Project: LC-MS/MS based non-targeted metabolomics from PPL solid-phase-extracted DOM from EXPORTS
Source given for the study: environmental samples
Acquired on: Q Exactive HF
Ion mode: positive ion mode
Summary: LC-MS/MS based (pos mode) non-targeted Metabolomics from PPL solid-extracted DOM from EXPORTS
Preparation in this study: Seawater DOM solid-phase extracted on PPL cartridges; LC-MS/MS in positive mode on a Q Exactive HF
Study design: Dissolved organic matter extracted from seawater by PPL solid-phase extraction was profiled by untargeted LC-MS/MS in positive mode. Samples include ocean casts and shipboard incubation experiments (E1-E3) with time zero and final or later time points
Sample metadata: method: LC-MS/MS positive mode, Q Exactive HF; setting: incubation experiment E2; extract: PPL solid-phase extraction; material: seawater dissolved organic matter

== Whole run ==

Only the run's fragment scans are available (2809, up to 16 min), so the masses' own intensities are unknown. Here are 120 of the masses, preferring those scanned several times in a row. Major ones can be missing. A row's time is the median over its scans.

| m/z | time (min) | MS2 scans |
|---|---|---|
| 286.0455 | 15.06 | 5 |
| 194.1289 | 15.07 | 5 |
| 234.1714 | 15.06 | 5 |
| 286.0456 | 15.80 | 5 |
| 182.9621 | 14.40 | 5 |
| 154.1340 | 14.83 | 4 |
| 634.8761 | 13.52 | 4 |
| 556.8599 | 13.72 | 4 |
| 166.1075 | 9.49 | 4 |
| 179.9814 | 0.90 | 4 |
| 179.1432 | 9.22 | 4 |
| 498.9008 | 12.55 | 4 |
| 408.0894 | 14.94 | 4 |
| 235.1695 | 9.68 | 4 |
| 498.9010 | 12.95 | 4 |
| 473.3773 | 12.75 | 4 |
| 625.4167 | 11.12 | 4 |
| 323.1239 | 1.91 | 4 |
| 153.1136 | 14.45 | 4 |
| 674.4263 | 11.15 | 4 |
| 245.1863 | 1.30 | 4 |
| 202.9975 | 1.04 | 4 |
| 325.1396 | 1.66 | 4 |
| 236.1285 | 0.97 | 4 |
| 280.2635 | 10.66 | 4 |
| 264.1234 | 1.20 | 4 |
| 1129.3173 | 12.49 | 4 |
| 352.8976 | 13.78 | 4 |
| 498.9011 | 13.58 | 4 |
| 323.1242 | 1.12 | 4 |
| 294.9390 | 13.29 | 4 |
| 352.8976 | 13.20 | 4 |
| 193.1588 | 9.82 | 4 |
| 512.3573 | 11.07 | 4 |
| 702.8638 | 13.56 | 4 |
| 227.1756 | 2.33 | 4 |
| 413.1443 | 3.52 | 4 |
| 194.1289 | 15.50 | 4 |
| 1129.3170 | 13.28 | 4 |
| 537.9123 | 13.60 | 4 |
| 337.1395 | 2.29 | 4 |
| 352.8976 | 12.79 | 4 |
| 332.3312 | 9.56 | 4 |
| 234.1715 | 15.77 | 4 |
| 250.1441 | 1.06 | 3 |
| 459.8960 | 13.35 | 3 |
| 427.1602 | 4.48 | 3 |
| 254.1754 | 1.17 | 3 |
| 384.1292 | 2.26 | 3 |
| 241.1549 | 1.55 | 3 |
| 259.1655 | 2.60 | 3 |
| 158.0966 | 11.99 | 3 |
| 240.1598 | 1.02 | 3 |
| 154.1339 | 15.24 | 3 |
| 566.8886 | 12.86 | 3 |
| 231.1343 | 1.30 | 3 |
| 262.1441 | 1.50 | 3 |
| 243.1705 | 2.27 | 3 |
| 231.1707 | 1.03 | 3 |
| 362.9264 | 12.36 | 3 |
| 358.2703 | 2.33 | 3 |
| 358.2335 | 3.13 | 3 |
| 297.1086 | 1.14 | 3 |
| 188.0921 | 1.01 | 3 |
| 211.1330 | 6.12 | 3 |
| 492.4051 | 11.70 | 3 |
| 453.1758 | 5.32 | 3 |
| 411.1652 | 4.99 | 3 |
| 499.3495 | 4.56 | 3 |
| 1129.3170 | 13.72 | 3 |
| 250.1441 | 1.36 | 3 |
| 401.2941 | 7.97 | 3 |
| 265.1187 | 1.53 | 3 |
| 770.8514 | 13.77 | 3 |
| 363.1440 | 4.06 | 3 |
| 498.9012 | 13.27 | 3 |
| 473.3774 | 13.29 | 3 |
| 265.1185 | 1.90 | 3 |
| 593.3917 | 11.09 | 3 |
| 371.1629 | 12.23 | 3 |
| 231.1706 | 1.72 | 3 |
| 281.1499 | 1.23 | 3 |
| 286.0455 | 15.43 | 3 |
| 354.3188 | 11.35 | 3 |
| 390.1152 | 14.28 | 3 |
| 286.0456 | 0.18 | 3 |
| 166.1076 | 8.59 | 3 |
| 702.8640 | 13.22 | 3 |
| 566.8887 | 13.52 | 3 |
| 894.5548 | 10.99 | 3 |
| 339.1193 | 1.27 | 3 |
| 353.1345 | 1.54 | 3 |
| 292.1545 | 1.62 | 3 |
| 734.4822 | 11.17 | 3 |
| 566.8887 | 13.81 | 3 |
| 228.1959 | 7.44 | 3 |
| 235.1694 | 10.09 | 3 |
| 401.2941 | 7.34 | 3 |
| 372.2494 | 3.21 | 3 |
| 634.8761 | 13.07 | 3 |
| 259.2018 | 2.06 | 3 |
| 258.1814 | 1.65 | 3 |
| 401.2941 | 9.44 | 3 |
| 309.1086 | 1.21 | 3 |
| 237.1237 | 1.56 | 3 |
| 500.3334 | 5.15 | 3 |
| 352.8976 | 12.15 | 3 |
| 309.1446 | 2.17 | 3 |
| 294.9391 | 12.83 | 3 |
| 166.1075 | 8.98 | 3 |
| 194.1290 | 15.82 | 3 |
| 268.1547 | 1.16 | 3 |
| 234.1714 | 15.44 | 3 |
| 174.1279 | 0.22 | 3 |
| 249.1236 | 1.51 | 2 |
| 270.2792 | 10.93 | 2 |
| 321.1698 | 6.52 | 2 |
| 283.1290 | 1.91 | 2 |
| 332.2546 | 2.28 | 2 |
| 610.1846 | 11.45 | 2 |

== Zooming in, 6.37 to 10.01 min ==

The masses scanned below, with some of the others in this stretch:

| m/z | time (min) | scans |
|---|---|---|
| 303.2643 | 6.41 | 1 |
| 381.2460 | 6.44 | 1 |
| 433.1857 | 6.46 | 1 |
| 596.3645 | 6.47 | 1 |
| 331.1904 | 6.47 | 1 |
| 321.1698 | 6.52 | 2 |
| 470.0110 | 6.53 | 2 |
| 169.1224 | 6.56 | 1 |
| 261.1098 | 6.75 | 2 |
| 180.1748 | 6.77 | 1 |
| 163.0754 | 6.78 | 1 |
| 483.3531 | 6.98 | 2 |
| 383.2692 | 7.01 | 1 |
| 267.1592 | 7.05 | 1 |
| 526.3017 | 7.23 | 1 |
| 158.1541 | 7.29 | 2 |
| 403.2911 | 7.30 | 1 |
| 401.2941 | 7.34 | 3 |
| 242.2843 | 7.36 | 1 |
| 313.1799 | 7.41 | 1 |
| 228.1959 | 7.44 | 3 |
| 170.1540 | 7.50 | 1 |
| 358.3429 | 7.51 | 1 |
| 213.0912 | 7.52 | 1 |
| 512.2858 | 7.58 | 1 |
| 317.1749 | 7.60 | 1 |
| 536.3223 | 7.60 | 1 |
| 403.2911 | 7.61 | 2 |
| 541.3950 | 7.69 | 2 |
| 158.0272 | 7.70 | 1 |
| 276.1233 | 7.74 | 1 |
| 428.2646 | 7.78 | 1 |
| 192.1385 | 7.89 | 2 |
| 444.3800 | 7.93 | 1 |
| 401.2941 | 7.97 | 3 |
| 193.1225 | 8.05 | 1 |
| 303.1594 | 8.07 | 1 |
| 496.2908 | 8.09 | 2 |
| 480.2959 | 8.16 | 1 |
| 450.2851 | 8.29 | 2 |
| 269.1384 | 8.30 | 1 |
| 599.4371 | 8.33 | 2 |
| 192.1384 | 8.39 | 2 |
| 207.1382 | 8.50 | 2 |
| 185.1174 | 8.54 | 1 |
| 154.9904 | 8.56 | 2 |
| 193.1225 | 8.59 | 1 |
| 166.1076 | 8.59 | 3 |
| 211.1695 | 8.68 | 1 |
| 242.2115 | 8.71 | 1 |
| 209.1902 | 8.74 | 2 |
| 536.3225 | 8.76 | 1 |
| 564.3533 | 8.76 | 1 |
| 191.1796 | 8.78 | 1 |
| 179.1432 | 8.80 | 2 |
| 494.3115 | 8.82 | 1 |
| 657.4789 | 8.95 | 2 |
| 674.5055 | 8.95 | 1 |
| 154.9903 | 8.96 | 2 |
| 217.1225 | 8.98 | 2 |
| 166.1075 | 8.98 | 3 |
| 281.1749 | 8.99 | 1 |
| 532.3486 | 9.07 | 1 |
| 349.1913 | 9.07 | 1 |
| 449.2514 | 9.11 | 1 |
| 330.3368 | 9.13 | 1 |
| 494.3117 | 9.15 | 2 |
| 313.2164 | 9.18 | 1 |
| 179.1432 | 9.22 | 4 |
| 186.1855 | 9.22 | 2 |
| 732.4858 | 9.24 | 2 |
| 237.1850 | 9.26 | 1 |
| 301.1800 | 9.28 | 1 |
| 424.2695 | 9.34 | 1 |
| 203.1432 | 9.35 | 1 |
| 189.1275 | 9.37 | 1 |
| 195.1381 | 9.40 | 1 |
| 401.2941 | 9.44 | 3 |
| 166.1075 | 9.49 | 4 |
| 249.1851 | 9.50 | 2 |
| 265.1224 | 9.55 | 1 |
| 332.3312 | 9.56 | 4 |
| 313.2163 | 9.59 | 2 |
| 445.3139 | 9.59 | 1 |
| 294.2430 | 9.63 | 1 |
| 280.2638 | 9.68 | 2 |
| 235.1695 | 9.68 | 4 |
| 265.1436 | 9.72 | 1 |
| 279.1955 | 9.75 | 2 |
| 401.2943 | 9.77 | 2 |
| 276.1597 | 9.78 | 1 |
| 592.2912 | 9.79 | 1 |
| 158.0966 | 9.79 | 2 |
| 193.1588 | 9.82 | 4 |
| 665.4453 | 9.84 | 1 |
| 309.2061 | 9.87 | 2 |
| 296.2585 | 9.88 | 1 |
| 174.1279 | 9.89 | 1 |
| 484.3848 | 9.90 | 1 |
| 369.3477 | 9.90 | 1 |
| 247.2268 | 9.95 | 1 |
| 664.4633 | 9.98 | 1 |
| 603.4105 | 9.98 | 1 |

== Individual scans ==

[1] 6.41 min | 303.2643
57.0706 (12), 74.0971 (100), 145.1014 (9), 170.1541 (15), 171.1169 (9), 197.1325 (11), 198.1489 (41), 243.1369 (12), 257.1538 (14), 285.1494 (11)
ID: Best ion formula, uncertain: C16H35N2O3+. Another ion of the same compound would help confirm this.
Peaks:
170.1541 C10H20NO+
145.1014 C11H13+
74.0971 C4H12N+
57.0706 C4H9+

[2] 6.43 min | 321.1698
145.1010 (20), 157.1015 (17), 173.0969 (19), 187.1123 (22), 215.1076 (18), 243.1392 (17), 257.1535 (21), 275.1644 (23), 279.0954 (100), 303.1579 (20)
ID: C18H25O5+; most likely C18H24O5 as [M+H]+. No structure assigned.
Peaks:
275.1644 C17H23O3+ (loss of CH2O2)
257.1535 C17H21O2+ (loss of CH2O2 + H2O)
243.1392 C16H19O2+ (loss of C2H6O3)
215.1076 C14H15O2+
187.1123 C13H15O+
173.0969 C12H13O+
157.1015 C12H13+
145.1010 C11H13+

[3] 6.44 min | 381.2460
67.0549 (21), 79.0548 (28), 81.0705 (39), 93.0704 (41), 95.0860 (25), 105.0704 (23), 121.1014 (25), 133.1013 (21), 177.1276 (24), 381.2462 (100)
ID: Precursor ion composition C22H37O3S+; no structure assigned.
Peaks:
381.2462 C22H37O3S+ precursor
177.1276 C12H17O+
133.1013 C10H13+
121.1014 C9H13+
105.0704 C8H9+
95.0860 C7H11+
93.0704 C7H9+
81.0705 C6H9+
79.0548 C6H7+
67.0549 C5H7+

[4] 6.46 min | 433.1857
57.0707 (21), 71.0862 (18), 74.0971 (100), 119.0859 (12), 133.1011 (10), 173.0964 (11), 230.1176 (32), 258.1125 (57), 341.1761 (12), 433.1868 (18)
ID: Best ion formula, uncertain: C23H29O8+. Much of the strong signal is not assigned to this ion.

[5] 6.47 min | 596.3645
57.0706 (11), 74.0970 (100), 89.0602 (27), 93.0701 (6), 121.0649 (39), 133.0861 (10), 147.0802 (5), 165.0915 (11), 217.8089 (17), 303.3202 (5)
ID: The ion is C28H54NO12+. Class: Phenol ethers.
Peaks:
165.0915 C10H13O2+
147.0802 C10H11O+
133.0861 C6H13O3+
121.0649 C8H9O+
93.0701 C7H9+
89.0602 C4H9O2+
57.0706 C4H9+

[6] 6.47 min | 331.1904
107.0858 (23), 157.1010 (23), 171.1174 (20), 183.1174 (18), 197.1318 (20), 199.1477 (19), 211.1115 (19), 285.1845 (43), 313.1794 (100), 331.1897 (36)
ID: The ion is C20H27O4+.
Peaks:
331.1897 C20H27O4+ precursor
211.1115 C15H15O+
183.1174 C14H15+
171.1174 C13H15+
157.1010 C12H13+
107.0858 C8H11+

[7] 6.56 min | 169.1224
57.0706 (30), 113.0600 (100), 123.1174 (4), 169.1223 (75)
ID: C10H17O2+; most likely C10H16O2 as [M+H]+. No structure assigned.
Peaks:
169.1223 C10H17O2+ precursor
123.1174 C9H15+ (loss of CH2O2)
113.0600 C6H9O2+ (loss of C4H8)
57.0706 C4H9+

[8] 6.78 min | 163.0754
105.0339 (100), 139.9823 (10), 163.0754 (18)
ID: The ion is C10H11O2+. May be an in-source fragment.
Peaks:
163.0754 C10H11O2+ precursor
105.0339 C7H5O+ (loss of C3H6O)

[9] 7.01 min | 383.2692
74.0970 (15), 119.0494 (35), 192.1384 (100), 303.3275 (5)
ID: The ion is C24H35N2O2+.
Peaks:
192.1384 C12H18NO+
119.0494 C8H7O+
74.0970 C4H12N+

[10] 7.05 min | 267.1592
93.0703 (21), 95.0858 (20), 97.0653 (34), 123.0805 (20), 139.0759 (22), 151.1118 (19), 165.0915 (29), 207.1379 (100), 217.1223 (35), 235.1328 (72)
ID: The ion is C15H23O4+.
Peaks:
235.1328 C14H19O3+ (loss of CH4O)
217.1223 C14H17O2+
207.1379 C13H19O2+ (loss of C2H4O2)
165.0915 C10H13O2+
151.1118 C10H15O+
139.0759 C8H11O2+
123.0805 C8H11O+
97.0653 C6H9O+
95.0858 C7H11+
93.0703 C7H9+

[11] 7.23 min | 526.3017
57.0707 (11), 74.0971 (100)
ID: Best ion formula, uncertain: C27H44NO9+. Another ion of the same compound would help confirm this.
Peaks:
74.0971 C4H12N+
57.0707 C4H9+

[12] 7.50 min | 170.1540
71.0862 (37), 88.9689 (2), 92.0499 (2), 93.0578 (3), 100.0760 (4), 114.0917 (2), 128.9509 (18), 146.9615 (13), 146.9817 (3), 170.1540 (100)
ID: C10H20NO+; most likely C10H19NO as [M+H]+. No structure assigned.
Peaks:
170.1540 C10H20NO+ precursor
114.0917 C6H12NO+ (loss of C4H8)
100.0760 C5H10NO+ (loss of C5H10)
71.0862 C5H11+ (loss of C5H9NO)

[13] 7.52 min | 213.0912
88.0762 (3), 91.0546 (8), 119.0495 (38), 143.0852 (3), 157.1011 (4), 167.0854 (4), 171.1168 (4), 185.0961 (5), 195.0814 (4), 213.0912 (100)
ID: The ion is C14H13O2+.
Ranked candidates for C14H12O2 [M+H]+:
stilbene-4,4'-diol, Oc1ccc(C=Cc2ccc(O)cc2)cc1: 0.23
other: 0.77
Peaks:
213.0912 C14H13O2+ precursor
195.0814 C14H11O+ (loss of H2O)
185.0961 C13H13O+ (loss of CO)
167.0854 C13H11+ (loss of CH2O2)
157.1011 C12H13+ (loss of C2O2)
143.0852 C11H11+ (loss of C3H2O2)
119.0495 C8H7O+ (loss of C6H6O)
91.0546 C7H7+

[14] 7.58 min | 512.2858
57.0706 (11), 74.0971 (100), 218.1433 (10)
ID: Best ion formula, uncertain: C26H42NO9+. Another ion of the same compound would help confirm this.
Peaks:
74.0971 C4H12N+
57.0706 C4H9+

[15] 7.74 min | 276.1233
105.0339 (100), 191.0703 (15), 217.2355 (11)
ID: The ion is C15H18NO4+.
Peaks:
191.0703 C11H11O3+ (loss of C4H7NO)
105.0339 C7H5O+

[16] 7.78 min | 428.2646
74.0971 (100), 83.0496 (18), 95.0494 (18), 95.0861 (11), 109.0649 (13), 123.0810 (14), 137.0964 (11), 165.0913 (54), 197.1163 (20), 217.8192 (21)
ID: The ion is C22H38NO7+.
Peaks:
165.0913 C10H13O2+
137.0964 C9H13O+
123.0810 C8H11O+
109.0649 C7H9O+
95.0861 C7H11+
95.0494 C6H7O+
83.0496 C5H7O+
74.0971 C4H12N+

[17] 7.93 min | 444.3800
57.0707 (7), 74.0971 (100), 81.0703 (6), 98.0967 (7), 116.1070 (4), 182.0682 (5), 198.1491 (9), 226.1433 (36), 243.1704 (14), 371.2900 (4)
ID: Fragments with one fitting formula: 98.0967 C6H12N+, 81.0703 C6H9+, 74.0971 C4H12N+. Formula: undetermined. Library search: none.

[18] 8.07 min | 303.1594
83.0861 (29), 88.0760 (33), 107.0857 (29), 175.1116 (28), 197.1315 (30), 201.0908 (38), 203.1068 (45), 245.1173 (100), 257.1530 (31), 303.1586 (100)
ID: Fragments with one fitting formula: 107.0857 C8H11+, 88.0760 C4H10NO+, 83.0861 C6H11+. Formula: undetermined. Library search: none.

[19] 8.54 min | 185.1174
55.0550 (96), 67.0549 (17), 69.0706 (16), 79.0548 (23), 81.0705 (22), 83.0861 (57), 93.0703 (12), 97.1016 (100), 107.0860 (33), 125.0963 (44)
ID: The ion is C10H17O3+.
Ranked candidates for C10H18O4 [M+H-H2O]+:
COC(=O)CCCCCCCC(=O)O: 0.22
Sebacic acid, O=C(O)CCCCCCCCC(=O)O: 0.04
other: 0.74
Peaks:
125.0963 C8H13O+ (loss of C2H4O2)
107.0860 C8H11+ (loss of C2H6O3)
97.1016 C7H13+ (loss of C3H4O3)
93.0703 C7H9+ (loss of C3H8O3)
83.0861 C6H11+
81.0705 C6H9+
79.0548 C6H7+
69.0706 C5H9+
67.0549 C5H7+
55.0550 C4H7+

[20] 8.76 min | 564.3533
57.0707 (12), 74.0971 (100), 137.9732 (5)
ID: Best ion formula, uncertain: C31H50NO8+.
Peaks:
74.0971 C4H12N+
57.0707 C4H9+

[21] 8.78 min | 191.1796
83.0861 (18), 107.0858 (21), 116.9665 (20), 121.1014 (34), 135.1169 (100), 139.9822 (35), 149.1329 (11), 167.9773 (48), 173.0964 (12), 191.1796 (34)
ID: The ion is C14H23+.
Peaks:
191.1796 C14H23+ precursor
149.1329 C11H17+ (loss of C3H6)
135.1169 C10H15+ (loss of C4H8)
121.1014 C9H13+ (loss of C5H10)
107.0858 C8H11+ (loss of C6H12)
83.0861 C6H11+

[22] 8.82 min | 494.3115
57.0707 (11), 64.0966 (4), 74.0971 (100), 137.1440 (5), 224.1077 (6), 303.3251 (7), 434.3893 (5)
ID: The ion is C27H44NO7+. Another ion of the same compound would help confirm this.
Peaks:
224.1077 C15H14NO+
74.0971 C4H12N+
57.0707 C4H9+

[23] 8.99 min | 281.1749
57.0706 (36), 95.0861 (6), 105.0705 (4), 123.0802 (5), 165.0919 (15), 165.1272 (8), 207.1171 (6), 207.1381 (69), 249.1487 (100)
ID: The ion is C16H25O4+.
Peaks:
249.1487 C15H21O3+ (loss of CH4O)
207.1381 C13H19O2+ (loss of C3H6O2)
165.1272 C11H17O+
165.0919 C10H13O2+
123.0802 C8H11O+
105.0705 C8H9+
95.0861 C7H11+
57.0706 C4H9+

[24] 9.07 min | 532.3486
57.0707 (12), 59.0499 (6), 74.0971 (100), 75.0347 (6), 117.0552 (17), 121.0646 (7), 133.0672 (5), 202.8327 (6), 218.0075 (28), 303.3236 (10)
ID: Best ion formula, uncertain: C27H50NO9+.
Peaks:
121.0646 C8H9O+
117.0552 C5H9O3+
74.0971 C4H12N+
59.0499 C3H7O+
57.0707 C4H9+

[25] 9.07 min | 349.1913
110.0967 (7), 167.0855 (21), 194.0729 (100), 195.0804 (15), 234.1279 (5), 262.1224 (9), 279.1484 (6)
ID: The ion is C22H25N2O2+.
Peaks:
234.1279 C17H16N+
195.0804 C14H11O+
194.0729 C14H10O+•
167.0855 C13H11+
110.0967 C7H12N+

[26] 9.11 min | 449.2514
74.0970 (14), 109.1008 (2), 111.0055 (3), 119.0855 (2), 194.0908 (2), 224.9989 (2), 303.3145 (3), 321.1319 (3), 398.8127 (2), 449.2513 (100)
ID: Fragments with one fitting formula: 119.0855 C9H11+, 74.0970 C4H12N+. Formula: undetermined. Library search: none.

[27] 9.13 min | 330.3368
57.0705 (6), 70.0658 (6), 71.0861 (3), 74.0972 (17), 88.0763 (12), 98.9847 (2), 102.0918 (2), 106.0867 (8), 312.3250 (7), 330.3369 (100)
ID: The ion is C20H44NO2+. Class: Fatty Acyls.
Peaks:
330.3369 C20H44NO2+ precursor
71.0861 C5H11+
57.0705 C4H9+

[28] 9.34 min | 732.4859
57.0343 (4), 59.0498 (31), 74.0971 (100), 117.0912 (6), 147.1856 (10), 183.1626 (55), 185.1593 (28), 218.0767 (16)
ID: Fragments with one fitting formula: 117.0912 C6H13O2+, 74.0971 C4H12N+, 59.0498 C3H7O+. Formula: undetermined. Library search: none.

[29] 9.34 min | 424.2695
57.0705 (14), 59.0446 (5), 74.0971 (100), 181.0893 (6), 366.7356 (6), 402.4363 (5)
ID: Best ion formula, uncertain: C23H38NO6+.
Peaks:
74.0971 C4H12N+
57.0705 C4H9+

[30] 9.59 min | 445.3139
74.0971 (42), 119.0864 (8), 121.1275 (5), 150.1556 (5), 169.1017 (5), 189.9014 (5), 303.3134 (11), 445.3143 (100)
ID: The ion is C22H46NaO7+. Another ion of the same compound would help confirm this.

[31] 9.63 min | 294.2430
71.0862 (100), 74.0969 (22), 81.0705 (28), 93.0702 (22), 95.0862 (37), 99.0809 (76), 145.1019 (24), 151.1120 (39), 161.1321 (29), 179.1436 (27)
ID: The ion is C18H32NO2+.
Peaks:
179.1436 C12H19O+
161.1321 C12H17+
151.1120 C10H15O+
145.1019 C11H13+
99.0809 C6H11O+
95.0862 C7H11+
93.0702 C7H9+
81.0705 C6H9+
74.0969 C4H12N+
71.0862 C5H11+

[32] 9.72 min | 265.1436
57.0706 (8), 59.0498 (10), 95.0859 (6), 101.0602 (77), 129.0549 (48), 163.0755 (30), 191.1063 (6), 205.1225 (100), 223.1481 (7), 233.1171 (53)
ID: C15H21O4+; most likely C15H20O4 as [M+H]+. No structure assigned.
Peaks:
233.1171 C14H17O3+ (loss of CH4O)
205.1225 C13H17O2+ (loss of C2H4O2)
191.1063 C12H15O2+ (loss of C3H6O2)
163.0755 C10H11O2+
129.0549 C6H9O3+
101.0602 C5H9O2+
95.0859 C7H11+
59.0498 C3H7O+
57.0706 C4H9+

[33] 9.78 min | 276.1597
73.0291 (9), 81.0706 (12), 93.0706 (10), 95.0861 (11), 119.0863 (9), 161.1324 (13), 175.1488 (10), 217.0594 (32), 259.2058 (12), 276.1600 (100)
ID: Best ion formula, uncertain: C16H22NO3+.
Peaks:
276.1600 C16H22NO3+ precursor
175.1488 C13H19+
161.1324 C12H17+
119.0863 C9H11+
95.0861 C7H11+
93.0706 C7H9+
81.0706 C6H9+
73.0291 C3H5O2+

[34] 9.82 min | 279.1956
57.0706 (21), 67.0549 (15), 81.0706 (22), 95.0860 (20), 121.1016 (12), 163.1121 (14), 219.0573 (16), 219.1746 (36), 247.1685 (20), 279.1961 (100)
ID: The ion is C17H27O3+.
Peaks:
279.1961 C17H27O3+ precursor
219.1746 C15H23O+ (loss of C2H4O2)
163.1121 C11H15O+
121.1016 C9H13+
95.0860 C7H11+
81.0706 C6H9+
67.0549 C5H7+
57.0706 C4H9+

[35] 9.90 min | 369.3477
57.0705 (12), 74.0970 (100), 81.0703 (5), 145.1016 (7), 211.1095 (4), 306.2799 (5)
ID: The ion is C22H45N2O2+.
Peaks:
306.2799 C20H36NO+
145.1016 C11H13+
81.0703 C6H9+
74.0970 C4H12N+
57.0705 C4H9+

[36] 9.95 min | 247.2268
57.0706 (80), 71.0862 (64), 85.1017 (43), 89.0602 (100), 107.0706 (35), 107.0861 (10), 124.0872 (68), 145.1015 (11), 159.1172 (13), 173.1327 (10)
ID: C14H31O3+; most likely C14H30O3 as [M+H]+. No structure assigned. Class: Organooxygen compounds.
Ranked candidates for C14H30O3 [M+H]+:
2-(2-decoxyethoxy)ethanol, CCCCCCCCCCOCCOCCO: 0.41
other: 0.59
Peaks:
107.0861 C8H11+
107.0706 C4H11O3+
85.1017 C6H13+
71.0862 C5H11+
57.0706 C4H9+

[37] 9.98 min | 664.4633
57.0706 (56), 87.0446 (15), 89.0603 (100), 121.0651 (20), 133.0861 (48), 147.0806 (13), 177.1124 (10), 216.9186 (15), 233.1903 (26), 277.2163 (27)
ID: C34H66NO11+; most likely C34H62O11 as [M+NH4]+. No structure assigned.
Ranked candidates for C34H62O11 [M+NH4]+:
Oxtoxynol-10, CC(C)(C)CC(C)(C)c1ccc(OCCOCCOCCOCCOCCOCCOCCOCCOCCOCCO)cc1: 0.48
CCCCCCCCc1ccc(OCCOCCOCCOCCOCCOCCOCCOCCOCCOCCO)cc1: 0.10
other: 0.42
Peaks:
277.2163 C18H29O2+
233.1903 C16H25O+
177.1124 C8H17O4+
147.0806 C10H11O+
133.0861 C6H13O3+
121.0651 C8H9O+
89.0603 C4H9O2+
87.0446 C4H7O2+
57.0706 C4H9+

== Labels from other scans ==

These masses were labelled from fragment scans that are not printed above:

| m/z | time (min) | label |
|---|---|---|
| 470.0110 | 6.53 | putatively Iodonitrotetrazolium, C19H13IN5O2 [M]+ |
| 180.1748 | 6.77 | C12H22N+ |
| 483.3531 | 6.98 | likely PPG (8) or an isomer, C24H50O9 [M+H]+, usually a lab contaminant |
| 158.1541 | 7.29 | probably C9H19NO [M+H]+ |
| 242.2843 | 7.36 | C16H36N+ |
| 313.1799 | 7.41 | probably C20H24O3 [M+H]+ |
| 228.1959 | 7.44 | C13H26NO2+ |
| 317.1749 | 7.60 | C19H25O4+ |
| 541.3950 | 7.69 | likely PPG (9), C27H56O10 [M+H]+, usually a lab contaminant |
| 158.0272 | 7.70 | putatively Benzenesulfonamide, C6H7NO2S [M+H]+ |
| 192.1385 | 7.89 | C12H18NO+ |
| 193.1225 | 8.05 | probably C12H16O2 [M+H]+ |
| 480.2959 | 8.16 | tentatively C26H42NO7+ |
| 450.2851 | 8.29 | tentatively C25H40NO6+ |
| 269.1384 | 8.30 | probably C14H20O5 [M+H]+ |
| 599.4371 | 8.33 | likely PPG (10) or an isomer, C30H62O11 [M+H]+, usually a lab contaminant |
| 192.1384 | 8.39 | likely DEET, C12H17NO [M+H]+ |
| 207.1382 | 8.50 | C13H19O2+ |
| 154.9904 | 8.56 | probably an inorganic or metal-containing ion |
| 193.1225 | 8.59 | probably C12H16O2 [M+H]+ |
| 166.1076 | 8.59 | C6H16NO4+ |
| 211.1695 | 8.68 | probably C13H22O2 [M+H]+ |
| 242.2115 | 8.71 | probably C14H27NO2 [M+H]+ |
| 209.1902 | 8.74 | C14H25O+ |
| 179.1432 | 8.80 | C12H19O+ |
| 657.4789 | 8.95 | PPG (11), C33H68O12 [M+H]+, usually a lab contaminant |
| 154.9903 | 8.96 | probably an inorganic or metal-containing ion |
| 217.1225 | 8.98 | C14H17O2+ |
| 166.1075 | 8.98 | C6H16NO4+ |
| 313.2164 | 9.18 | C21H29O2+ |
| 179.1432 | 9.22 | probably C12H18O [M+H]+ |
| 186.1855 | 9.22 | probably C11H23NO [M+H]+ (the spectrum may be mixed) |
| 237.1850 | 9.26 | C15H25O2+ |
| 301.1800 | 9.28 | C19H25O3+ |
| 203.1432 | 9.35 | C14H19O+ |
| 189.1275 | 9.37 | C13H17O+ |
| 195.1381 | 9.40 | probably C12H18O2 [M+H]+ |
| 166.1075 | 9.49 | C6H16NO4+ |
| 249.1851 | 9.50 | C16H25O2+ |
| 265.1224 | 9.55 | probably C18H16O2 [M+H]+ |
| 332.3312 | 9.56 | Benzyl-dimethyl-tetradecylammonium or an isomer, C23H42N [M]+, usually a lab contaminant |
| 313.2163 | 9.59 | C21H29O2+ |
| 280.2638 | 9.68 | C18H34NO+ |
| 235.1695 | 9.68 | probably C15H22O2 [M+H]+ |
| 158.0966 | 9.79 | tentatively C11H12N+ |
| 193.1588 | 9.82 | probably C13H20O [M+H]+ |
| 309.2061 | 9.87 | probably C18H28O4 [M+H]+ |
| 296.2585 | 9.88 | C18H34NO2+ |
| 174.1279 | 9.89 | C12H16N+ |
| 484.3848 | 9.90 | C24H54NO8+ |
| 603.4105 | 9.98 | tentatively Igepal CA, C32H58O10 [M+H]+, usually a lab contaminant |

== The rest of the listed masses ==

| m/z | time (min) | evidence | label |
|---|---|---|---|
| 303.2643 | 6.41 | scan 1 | tentatively C16H35N2O3+ |
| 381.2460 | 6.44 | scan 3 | C22H37O3S+ |
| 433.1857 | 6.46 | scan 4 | tentatively C23H29O8+ (the spectrum may be mixed) |
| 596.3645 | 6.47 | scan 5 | C28H54NO12+, in a PEG-type series, so probably a contaminant |
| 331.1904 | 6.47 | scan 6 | C20H27O4+ |
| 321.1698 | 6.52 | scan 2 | probably C18H24O5 [M+H]+ |
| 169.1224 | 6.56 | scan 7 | probably C10H16O2 [M+H]+ |
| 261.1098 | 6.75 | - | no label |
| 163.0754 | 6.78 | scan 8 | C10H11O2+ |
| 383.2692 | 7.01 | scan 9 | C24H35N2O2+ |
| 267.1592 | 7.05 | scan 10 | C15H23O4+ |
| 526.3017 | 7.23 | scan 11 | tentatively C27H44NO9+ |
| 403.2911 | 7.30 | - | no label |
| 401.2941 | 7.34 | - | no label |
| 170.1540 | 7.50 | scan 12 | probably C10H19NO [M+H]+ |
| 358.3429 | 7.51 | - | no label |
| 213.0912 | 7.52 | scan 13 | C14H13O2+ |
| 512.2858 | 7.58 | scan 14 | tentatively C26H42NO9+ |
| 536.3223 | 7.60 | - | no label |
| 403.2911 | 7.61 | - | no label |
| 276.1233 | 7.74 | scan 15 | C15H18NO4+ |
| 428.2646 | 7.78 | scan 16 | C22H38NO7+ |
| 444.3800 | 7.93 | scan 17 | no label |
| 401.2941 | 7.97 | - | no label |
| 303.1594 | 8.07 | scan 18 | no label |
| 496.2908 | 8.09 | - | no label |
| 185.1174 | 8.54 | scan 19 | C10H17O3+ |
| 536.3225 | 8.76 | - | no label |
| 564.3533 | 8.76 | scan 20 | tentatively C31H50NO8+ |
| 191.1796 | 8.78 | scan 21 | C14H23+ |
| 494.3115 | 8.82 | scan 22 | probably C27H44NO7+ |
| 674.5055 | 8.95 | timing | probably [M+NH4]+ of the molecule that gives 657.4789 (PPG (11)), usually a lab contaminant |
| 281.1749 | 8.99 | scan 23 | C16H25O4+ |
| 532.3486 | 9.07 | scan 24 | tentatively C27H50NO9+ |
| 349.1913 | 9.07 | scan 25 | C22H25N2O2+ |
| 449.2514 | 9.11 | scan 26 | no label |
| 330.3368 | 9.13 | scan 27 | C20H44NO2+ |
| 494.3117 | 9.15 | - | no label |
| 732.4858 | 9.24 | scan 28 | no label |
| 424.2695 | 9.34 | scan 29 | tentatively C23H38NO6+ |
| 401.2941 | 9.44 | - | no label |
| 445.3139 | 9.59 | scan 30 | probably C22H46NaO7+ |
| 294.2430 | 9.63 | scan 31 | C18H32NO2+ |
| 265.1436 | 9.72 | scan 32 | probably C15H20O4 [M+H]+ |
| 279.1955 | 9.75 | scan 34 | C17H27O3+ |
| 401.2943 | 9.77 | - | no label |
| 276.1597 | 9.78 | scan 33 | tentatively C16H22NO3+ |
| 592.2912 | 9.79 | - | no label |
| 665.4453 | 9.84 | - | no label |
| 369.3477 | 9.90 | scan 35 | C22H45N2O2+ |
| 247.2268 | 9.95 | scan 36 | probably C14H30O3 [M+H]+ |
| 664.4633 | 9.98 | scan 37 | probably C34H62O11 [M+NH4]+, in a PEG-type series, so probably a contaminant |

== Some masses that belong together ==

- At 8.95 min, 2 masses probably come from one molecule, PPG (11) (C33H68O12), usually a lab contaminant: 657.4789 [M+H]+ and 674.5055 [M+NH4]+.